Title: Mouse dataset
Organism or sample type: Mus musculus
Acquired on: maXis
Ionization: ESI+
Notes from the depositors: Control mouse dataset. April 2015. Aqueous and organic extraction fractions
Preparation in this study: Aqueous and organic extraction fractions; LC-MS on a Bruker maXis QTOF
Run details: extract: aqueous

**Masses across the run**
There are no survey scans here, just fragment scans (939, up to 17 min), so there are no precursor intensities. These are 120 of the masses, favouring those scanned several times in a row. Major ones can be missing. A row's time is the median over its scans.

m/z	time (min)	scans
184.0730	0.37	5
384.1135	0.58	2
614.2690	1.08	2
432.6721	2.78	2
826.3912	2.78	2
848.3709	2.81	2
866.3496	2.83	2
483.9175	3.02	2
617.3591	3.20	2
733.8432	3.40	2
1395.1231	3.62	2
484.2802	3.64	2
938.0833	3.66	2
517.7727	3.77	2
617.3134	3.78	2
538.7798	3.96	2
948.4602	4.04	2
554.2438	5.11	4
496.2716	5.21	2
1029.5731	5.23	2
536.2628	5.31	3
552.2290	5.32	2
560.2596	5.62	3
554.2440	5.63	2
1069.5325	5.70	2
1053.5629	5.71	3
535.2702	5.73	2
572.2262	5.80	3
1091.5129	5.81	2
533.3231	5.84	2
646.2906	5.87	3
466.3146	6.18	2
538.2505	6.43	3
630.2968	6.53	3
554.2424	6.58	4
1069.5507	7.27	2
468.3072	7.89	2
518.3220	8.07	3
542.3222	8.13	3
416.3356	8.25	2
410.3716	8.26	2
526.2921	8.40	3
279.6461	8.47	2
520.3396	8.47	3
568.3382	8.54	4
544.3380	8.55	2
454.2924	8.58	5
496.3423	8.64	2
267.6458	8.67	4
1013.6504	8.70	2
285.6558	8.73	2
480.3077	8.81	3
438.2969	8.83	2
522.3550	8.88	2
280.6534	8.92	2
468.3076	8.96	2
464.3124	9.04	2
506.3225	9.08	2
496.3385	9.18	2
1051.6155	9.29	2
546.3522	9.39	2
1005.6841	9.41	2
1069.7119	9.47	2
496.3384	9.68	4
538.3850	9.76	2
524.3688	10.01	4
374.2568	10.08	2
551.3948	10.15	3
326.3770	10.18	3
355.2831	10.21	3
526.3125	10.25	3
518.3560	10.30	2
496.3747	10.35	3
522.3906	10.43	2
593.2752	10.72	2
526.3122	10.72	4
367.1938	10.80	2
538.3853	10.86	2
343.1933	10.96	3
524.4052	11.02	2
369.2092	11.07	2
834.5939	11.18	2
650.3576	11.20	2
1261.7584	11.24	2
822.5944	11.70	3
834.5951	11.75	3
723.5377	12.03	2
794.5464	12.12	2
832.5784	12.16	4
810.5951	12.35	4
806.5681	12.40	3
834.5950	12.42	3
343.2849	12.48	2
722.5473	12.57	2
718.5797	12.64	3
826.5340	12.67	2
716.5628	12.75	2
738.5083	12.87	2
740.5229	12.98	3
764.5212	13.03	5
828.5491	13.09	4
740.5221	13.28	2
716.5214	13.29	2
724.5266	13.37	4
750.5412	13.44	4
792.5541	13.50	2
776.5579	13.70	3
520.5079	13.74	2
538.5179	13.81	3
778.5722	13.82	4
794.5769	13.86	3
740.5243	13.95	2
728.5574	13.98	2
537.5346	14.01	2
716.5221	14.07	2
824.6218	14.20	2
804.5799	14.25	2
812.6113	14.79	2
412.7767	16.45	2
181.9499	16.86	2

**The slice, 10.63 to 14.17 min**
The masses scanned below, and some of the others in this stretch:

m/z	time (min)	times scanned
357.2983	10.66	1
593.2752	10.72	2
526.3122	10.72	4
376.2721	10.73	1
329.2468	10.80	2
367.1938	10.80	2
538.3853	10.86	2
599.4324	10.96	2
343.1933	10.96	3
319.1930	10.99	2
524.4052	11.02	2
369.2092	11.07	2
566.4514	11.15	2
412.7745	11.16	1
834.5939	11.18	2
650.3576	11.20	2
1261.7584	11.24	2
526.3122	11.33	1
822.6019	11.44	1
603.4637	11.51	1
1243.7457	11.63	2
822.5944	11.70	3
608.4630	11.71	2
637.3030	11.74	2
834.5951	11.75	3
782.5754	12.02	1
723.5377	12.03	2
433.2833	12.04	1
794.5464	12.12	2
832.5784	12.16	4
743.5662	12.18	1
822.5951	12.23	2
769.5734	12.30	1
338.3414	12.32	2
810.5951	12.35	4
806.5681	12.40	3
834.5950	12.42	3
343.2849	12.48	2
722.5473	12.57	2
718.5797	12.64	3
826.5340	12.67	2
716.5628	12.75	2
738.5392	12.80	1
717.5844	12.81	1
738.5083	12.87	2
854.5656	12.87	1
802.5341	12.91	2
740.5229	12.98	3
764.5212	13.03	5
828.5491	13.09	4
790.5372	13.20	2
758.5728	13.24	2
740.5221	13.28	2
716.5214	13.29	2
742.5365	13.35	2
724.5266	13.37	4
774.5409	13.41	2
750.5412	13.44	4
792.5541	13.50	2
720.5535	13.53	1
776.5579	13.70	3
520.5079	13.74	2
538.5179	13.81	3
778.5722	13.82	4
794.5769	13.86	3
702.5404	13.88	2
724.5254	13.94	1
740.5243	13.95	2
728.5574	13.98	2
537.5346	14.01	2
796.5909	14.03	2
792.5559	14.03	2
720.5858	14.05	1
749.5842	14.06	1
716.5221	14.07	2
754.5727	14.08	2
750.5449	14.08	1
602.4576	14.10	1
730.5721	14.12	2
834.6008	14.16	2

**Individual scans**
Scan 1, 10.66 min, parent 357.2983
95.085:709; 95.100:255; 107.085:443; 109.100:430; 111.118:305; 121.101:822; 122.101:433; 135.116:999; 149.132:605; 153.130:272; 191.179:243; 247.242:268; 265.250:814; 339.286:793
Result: Composition C21H41O4+; not identified further.
Annotated peaks:
  95.085: C7H11+
  107.085: C8H11+
  109.100: C8H13+
  121.101: C9H13+
  135.116: C10H15+
  149.132: C11H17+
  191.179: C14H23+
  247.242: C18H31+
  265.250: C18H33O+ loss of C3H8O3
  339.286: C21H39O3+ loss of H2O

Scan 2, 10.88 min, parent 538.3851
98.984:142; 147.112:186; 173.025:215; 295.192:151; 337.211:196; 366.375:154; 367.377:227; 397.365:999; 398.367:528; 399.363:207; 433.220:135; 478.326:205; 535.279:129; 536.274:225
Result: LPE 22:0, C27H56NO7P, [M+H]+; lysophosphatidylethanolamine by its class-specific fragments. Branching and the place of the chain on the backbone are not determined.
Annotated peaks:
  98.984: H4O4P+
  337.211: C16H34O5P+
  397.365: C25H49O3+ loss of C2H8NO4P
  478.326: C24H49NO6P+ loss of C3H8O

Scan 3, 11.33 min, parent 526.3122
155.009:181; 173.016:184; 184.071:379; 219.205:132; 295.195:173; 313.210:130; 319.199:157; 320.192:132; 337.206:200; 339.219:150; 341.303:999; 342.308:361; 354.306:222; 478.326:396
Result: A weak lead: LPS 18:0, C24H48NO9P, [M+H]+.
Annotated peaks:
  155.009: C3H8O5P+
  313.210: C14H34O5P+
  341.303: C21H41O3+ loss of C3H8NO6P

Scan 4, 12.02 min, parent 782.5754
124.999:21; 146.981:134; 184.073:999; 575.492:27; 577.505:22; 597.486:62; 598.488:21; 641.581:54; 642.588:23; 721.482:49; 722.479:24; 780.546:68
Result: A weak lead: PC 36:4, C44H80NO8P, [M+H]+. A better scan would help confirm this.

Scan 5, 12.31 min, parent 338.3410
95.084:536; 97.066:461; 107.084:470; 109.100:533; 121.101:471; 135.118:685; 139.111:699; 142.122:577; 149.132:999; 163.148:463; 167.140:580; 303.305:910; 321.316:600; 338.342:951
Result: [M+H]+ of FA 22:1 amide, C22H43NO.
Annotated peaks:
  95.084: C7H11+
  97.066: C6H9O+
  107.084: C8H11+
  109.100: C8H13+
  121.101: C9H13+
  139.111: C9H15O+ loss of C13H29N
  142.122: C8H16NO+ loss of C14H28
  149.132: C11H17+
  163.148: C12H19+
  303.305: C22H39+ loss of H2O + NH3
  321.316: C22H41O+ loss of NH3
  338.342: C22H44NO+ precursor

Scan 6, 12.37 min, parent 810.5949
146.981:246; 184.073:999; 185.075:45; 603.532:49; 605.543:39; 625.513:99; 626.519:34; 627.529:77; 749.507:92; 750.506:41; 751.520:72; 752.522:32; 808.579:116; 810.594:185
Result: Likely formula C46H84NO8P ([M+H]+, ion C46H85NO8P+). Class: Glycerophospholipids.
Annotated peaks:
  603.532: C39H71O4+
  751.520: C43H76O8P+ loss of C3H9N
  810.594: C46H85NO8P+ precursor

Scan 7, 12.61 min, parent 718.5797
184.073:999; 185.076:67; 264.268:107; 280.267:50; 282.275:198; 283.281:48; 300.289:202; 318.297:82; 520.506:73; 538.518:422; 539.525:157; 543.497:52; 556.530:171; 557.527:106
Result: Mass differences fit C6H10O5 to 556.530, C6H12O6 to 538.518. No confident formula. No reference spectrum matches.

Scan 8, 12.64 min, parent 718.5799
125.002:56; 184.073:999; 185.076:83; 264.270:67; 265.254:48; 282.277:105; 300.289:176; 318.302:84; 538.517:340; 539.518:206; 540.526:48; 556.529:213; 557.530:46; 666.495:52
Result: Mass differences fit C6H10O5 to 556.529, C6H12O6 to 538.517. No confident formula. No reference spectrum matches.

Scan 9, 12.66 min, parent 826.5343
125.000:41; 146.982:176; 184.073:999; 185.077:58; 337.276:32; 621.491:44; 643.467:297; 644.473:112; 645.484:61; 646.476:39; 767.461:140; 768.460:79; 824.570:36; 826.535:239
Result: A weak lead: PC 40:9;O, C48H78NO9P, [M+H-H2O]+. A better scan would help confirm this.
Annotated peaks:
  125.000: C2H6O4P+
  146.982: C4H4O4P+
  621.491: C41H65O4+
  767.461: C45H68O8P+ loss of C3H9N
  768.460: C44H67NO8P+ loss of C4H10
  826.535: C48H77NO8P+ precursor

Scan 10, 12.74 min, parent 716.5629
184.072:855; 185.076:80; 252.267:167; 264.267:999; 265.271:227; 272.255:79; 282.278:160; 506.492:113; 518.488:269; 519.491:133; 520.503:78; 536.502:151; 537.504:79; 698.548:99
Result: Mass differences fit C6H12O6 to 536.502. Tentative formulas, best first: C47H74NO4+ 0.16. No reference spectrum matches.

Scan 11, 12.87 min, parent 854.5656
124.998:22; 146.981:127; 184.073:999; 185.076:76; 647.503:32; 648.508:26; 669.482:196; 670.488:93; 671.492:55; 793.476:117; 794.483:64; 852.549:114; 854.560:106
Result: Likely formula C50H80NO8P ([M+H]+, ion C50H81NO8P+).

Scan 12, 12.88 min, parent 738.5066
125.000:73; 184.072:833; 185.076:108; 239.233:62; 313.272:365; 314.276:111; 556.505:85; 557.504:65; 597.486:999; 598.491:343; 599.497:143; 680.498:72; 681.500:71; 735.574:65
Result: Composition C41H73NO8P+; not identified further. Class: Glycerophospholipids.
Annotated peaks:
  125.000: C2H6O4P+
  313.272: C19H37O3+
  556.505: C37H66NO2+ loss of C4H7O6P
  597.486: C39H65O4+ loss of C2H8NO4P
  680.498: C39H71NO6P+ loss of C2H2O2

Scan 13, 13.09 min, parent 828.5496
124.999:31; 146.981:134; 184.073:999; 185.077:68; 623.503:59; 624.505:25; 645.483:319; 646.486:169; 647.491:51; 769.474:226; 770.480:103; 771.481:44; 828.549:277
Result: Best ion formula, uncertain: C46H80NNaO8P+. Class: Glycerophospholipids.
Annotated peaks:
  146.981: C2H5NaO4P+
  646.486: C37H70NNaO4P+ loss of C9H10O4
  769.474: C43H71NaO8P+ loss of C3H9N
  828.549: C46H80NNaO8P+ precursor

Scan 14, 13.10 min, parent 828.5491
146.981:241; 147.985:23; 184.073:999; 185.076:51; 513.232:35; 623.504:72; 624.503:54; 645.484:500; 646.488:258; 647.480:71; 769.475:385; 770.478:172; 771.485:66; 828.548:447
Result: Best ion formula, uncertain: C46H80NNaO8P+. Class: Glycerophospholipids.
Annotated peaks:
  146.981: C2H5NaO4P+
  769.475: C43H71NaO8P+ loss of C3H9N
  771.485: C43H73NaO8P+ loss of C3H7N
  828.548: C46H80NNaO8P+ precursor

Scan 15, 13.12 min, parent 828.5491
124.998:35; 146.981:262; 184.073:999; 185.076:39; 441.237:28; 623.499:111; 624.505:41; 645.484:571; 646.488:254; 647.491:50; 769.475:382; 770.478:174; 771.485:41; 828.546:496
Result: Best ion formula, uncertain: C46H80NNaO8P+. Class: Glycerophospholipids.
Annotated peaks:
  146.981: C2H5NaO4P+
  769.475: C43H71NaO8P+ loss of C3H9N
  828.546: C46H80NNaO8P+ precursor

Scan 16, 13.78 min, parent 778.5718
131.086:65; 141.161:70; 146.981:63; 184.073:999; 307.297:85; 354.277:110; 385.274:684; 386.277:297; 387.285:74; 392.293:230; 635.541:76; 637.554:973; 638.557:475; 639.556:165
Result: Composition C45H81NO7P+; not identified further. Class: Glycerophospholipids.
Annotated peaks:
  131.086: C10H11+
  307.297: C21H39O+
  385.274: C25H37O3+
  387.285: C25H39O3+
  635.541: C43H71O3+
  637.554: C43H73O3+ loss of C2H8NO4P

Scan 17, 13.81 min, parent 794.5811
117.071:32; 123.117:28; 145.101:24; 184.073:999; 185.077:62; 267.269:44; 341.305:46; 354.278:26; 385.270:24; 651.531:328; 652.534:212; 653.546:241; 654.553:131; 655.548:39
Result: Best ion formula, uncertain: C42H85NO10P+. Class: Glycerophospholipids.
Annotated peaks:
  267.269: C18H35O+
  341.305: C21H41O3+
  651.531: C36H76O7P+ loss of C6H9NO3
  653.546: C36H78O7P+ loss of C6H7NO3
  654.553: C39H77NO4P+ loss of C3H8O6

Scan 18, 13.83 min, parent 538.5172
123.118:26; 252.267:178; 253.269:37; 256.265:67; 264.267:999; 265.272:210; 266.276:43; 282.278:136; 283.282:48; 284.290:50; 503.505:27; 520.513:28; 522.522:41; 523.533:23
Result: Level 3: Cer 18:1;O2/16:0 | C34H67NO3 | [M+H]+. Double-bond positions are not determined.
Annotated peaks:
  252.267: C17H34N+
  264.267: C18H34N+
  282.278: C18H36NO+

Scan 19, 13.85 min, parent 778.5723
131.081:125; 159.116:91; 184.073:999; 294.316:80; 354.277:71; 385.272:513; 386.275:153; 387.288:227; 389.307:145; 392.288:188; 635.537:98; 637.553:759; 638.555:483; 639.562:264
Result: Composition C45H81NO7P+; not identified further. Class: Glycerophospholipids.
Annotated peaks:
  159.116: C12H15+
  294.316: C20H40N+
  387.288: C25H39O3+
  392.288: C20H43NO4P+
  637.553: C43H73O3+ loss of C2H8NO4P

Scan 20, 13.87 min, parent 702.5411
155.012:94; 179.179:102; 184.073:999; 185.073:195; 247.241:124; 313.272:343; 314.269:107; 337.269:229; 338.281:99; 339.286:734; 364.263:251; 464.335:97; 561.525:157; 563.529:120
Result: Composition C39H77NO7P+; not identified further. Class: Glycerophospholipids.
Annotated peaks:
  179.179: C13H23+
  247.241: C18H31+
  313.272: C19H37O3+
  314.269: C18H36NO3+
  337.269: C21H37O3+
  339.286: C21H39O3+
  561.525: C37H69O3+ loss of C2H8NO4P

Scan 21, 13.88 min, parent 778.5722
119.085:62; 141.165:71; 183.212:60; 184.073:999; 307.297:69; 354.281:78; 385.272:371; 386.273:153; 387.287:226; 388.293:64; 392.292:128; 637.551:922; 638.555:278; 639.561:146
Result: Composition C45H81NO7P+; not identified further. Class: Glycerophospholipids.
Annotated peaks:
  119.085: C9H11+
  307.297: C21H39O+
  354.281: C24H36NO+
  387.287: C25H39O3+
  637.551: C43H73O3+ loss of C2H8NO4P

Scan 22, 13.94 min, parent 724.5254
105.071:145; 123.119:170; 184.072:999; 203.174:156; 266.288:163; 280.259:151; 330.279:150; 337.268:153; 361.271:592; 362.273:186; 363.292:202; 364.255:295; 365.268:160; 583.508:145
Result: Composition C41H75NO7P+; not identified further. Class: Glycerophospholipids.
Annotated peaks:
  330.279: C22H36NO+
  361.271: C23H37O3+
  365.268: C22H37O4+
  583.508: C39H67O3+ loss of C2H8NO4P

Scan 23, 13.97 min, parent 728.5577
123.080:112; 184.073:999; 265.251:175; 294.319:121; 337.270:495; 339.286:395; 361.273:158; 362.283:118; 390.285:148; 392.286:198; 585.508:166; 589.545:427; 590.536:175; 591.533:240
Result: Best ion formula, uncertain: C41H79NO7P+. Class: Glycerophospholipids.
Annotated peaks:
  123.080: C8H11O+
  265.251: C18H33O+
  337.270: C21H37O3+
  339.286: C21H39O3+
  361.273: C23H37O3+
  591.533: C38H71O4+ loss of C3H8NO3P

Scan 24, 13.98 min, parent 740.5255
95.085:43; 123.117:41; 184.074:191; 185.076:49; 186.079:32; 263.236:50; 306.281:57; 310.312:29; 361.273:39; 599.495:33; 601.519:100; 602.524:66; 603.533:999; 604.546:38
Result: Best ion formula, uncertain: C41H75NO8P+. A better scan would help confirm this.
Annotated peaks:
  95.085: C7H11+
  123.117: C9H15+
  263.236: C18H31O+
  601.519: C39H69O4+ loss of C2H6NO4P
  603.533: C39H71O4+ loss of C2H4NO4P

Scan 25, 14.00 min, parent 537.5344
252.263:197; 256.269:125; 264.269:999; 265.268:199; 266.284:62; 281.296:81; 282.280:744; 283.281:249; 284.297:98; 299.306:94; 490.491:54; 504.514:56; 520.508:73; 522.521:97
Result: Tentatively N-(1-amino-3-hydroxyoctadec-4-en-2-yl)hexadecanamide, CCCCCCCCCCCCCC=CC(O)C(CN)NC(=O)CCCCCCCCCCCCCCC or a related isomer (C34H68N2O2, [M+H]+).
Annotated peaks:
  264.269: C18H34N+
  266.284: C18H36N+
  281.296: C18H37N2+
  282.280: C18H36NO+
  299.306: C18H39N2O+
  520.508: C34H66NO2+ loss of NH3

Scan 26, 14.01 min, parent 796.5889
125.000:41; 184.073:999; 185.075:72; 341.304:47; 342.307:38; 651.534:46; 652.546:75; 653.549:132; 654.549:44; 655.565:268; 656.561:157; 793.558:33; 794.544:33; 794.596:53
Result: Composition C45H83NO8P+; not identified further. Class: Glycerophospholipids.
Annotated peaks:
  125.000: C2H6O4P+
  341.304: C21H41O3+
  655.565: C43H75O4+ loss of C2H8NO4P
  656.561: C42H74NO4+ loss of C3H9O4P

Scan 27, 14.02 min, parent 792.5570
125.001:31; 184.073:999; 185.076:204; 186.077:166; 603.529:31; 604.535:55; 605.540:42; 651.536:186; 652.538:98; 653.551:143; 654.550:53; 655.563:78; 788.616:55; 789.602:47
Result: Composition C45H79NO8P+; not identified further. Class: Glycerophospholipids. A better scan would help confirm this.
Annotated peaks:
  651.536: C43H71O4+ loss of C2H8NO4P
  652.538: C39H75NO4P+ loss of C6H4O4
  653.551: C43H73O4+ loss of C2H6NO4P
  655.563: C43H75O4+ loss of C2H4NO4P

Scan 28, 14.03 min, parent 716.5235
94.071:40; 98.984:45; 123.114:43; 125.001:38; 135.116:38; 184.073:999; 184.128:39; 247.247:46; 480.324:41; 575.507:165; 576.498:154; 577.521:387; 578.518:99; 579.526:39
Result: Composition C39H75NO8P+; not identified further. Class: Glycerophospholipids.
Annotated peaks:
  98.984: H4O4P+
  576.498: C36H66NO4+ loss of C3H9O4P
  577.521: C37H69O4+ loss of C2H6NO4P

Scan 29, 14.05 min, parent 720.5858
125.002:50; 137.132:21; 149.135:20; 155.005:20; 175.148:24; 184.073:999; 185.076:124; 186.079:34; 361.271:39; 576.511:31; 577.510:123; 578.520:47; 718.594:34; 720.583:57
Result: [M+H]+ of PC O-32:0, C40H82NO7P (rule-based lipid annotation).
Annotated peaks:
  578.520: C33H73NO4P+ loss of C7H10O3
  720.583: C40H83NO7P+ precursor

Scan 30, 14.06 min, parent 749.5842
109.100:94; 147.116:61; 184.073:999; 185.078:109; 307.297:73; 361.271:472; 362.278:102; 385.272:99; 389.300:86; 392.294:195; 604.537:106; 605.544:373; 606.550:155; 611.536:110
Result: Fragments with one fitting formula: 147.116 C11H15+. No confident formula. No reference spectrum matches.

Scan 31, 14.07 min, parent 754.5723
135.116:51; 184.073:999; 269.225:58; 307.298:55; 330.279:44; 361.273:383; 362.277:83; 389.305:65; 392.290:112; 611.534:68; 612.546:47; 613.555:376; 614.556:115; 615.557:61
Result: Composition C43H81NO7P+; not identified further. Class: Glycerophospholipids.
Annotated peaks:
  135.116: C10H15+
  269.225: C20H29+
  307.298: C21H39O+
  330.279: C22H36NO+
  361.273: C23H37O3+
  389.305: C25H41O3+
  612.546: C37H75NO3P+ loss of C6H6O4
  613.555: C41H73O3+ loss of C2H8NO4P

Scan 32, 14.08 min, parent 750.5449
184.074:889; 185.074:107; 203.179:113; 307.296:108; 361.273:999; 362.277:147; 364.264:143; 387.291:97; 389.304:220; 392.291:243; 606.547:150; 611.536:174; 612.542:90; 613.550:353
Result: Best ion formula, uncertain: C43H77NO7P+. Class: Glycerophospholipids.
Annotated peaks:
  203.179: C15H23+
  307.296: C21H39O+
  361.273: C23H37O3+
  364.264: C25H34NO+
  389.304: C25H41O3+
  611.536: C41H71O3+ loss of C2H6NO4P
  613.550: C41H73O3+ loss of C2H4NO4P

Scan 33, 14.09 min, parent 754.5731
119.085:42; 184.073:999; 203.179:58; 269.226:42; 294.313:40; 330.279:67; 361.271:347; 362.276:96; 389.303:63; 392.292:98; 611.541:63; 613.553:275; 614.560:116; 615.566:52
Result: Composition C43H81NO7P+; not identified further. Class: Glycerophospholipids.
Annotated peaks:
  119.085: C9H11+
  203.179: C15H23+
  269.226: C20H29+
  294.313: C20H40N+
  330.279: C22H36NO+
  361.271: C23H37O3+
  389.303: C25H41O3+
  611.541: C41H71O3+
  613.553: C41H73O3+ loss of C2H8NO4P
  614.560: C37H77NO3P+ loss of C6H4O4
  615.566: C41H75O3+ loss of C2H6NO4P

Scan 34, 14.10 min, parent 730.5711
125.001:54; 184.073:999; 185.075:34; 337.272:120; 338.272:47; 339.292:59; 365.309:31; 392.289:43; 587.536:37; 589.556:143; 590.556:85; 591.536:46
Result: Composition C41H81NO7P+; not identified further. Class: Glycerophospholipids.
Annotated peaks:
  337.272: C21H37O3+
  392.289: C20H43NO4P+
  589.556: C39H73O3+ loss of C2H8NO4P
  590.556: C35H77NO3P+ loss of C6H4O4
  591.536: C38H71O4+ loss of C3H10NO3P

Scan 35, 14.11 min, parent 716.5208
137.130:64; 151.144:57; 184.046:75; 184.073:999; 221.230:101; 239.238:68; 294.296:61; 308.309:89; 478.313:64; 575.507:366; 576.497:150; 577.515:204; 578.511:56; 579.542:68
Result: Composition C39H75NO8P+; not identified further. Class: Glycerophospholipids.
Annotated peaks:
  576.497: C36H66NO4+ loss of C3H9O4P
  577.515: C37H69O4+ loss of C2H6NO4P
  578.511: C36H68NO4+ loss of C3H7O4P

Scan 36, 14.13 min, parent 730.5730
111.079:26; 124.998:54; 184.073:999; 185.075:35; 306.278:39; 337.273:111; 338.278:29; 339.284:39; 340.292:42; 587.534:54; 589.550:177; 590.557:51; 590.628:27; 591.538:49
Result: Composition C41H81NO7P+; not identified further. Class: Glycerophospholipids.
Annotated peaks:
  124.998: C2H6O4P+
  337.273: C21H37O3+
  589.550: C39H73O3+ loss of C2H8NO4P

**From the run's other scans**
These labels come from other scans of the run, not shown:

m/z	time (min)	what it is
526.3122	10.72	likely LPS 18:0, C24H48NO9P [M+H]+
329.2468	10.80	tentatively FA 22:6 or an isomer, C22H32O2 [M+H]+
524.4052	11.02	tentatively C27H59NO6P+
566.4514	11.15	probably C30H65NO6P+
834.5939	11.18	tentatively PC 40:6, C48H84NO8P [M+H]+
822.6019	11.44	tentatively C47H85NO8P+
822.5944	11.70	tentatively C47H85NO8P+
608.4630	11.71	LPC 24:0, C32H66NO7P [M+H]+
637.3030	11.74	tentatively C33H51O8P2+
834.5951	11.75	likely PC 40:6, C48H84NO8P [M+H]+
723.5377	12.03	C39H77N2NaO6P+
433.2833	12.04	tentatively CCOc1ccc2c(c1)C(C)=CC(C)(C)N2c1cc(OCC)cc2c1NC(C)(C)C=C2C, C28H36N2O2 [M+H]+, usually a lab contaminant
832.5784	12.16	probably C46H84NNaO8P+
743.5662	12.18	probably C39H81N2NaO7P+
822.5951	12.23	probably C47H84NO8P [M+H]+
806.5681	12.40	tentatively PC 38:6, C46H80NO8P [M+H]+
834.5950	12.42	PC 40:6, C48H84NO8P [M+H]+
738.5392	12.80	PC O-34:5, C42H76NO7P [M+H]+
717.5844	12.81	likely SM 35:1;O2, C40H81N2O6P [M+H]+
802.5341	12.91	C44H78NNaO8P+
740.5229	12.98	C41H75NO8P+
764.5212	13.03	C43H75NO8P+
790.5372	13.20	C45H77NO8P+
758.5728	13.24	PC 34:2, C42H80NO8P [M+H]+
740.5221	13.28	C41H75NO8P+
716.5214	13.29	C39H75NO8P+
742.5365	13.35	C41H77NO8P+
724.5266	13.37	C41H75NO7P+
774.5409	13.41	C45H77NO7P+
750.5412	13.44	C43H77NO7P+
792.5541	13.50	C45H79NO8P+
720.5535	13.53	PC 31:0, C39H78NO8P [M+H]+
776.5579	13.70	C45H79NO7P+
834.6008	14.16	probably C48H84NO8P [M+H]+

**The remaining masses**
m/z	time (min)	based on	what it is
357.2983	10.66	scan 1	C21H41O4+
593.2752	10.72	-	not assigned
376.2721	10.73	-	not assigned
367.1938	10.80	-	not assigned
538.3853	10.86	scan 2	LPE 22:0, C27H56NO7P [M+H]+
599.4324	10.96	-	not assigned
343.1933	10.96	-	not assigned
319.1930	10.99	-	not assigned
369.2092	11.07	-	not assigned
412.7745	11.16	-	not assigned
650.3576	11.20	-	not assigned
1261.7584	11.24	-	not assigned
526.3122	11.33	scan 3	tentatively LPS 18:0, C24H48NO9P [M+H]+
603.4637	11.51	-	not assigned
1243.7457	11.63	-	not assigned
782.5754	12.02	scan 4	tentatively PC 36:4, C44H80NO8P [M+H]+
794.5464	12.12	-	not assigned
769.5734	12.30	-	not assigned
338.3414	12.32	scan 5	FA 22:1 amide, C22H43NO [M+H]+, usually a lab contaminant
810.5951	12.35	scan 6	probably C46H84NO8P [M+H]+
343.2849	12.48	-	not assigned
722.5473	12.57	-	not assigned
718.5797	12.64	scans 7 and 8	not assigned
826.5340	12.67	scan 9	tentatively PC 40:9;O, C48H78NO9P [M+H-H2O]+
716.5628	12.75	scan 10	not assigned
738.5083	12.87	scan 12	C41H73NO8P+
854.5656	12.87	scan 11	probably C50H80NO8P [M+H]+
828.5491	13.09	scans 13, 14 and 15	tentatively C46H80NNaO8P+
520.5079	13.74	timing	probably [M+H-H2O]+ of the molecule that gives 538.5179 (Cer 18:1;O2/16:0)
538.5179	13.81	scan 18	Cer 18:1;O2/16:0, C34H67NO3 [M+H]+
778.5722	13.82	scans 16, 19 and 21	C45H81NO7P+
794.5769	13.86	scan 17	tentatively C42H85NO10P+
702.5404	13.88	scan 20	C39H77NO7P+
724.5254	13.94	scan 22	C41H75NO7P+
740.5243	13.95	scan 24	tentatively C41H75NO8P+
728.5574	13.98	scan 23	tentatively C41H79NO7P+
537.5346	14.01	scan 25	tentatively N-(1-amino-3-hydroxyoctadec-4-en-2-yl)hexadecanamide or an isomer, C34H68N2O2 [M+H]+
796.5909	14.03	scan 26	C45H83NO8P+
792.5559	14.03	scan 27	probably C45H79NO8P+
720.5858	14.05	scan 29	PC O-32:0, C40H82NO7P [M+H]+
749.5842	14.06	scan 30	not assigned
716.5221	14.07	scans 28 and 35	C39H75NO8P+
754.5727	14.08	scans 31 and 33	C43H81NO7P+
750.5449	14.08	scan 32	tentatively C43H77NO7P+
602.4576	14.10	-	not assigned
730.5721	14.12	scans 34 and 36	C41H81NO7P+

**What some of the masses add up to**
- At 13.81 min, 2 masses probably come from one molecule, Cer 18:1;O2/16:0 (C34H67NO3): 538.5179 [M+H]+ and 520.5079 [M+H-H2O]+.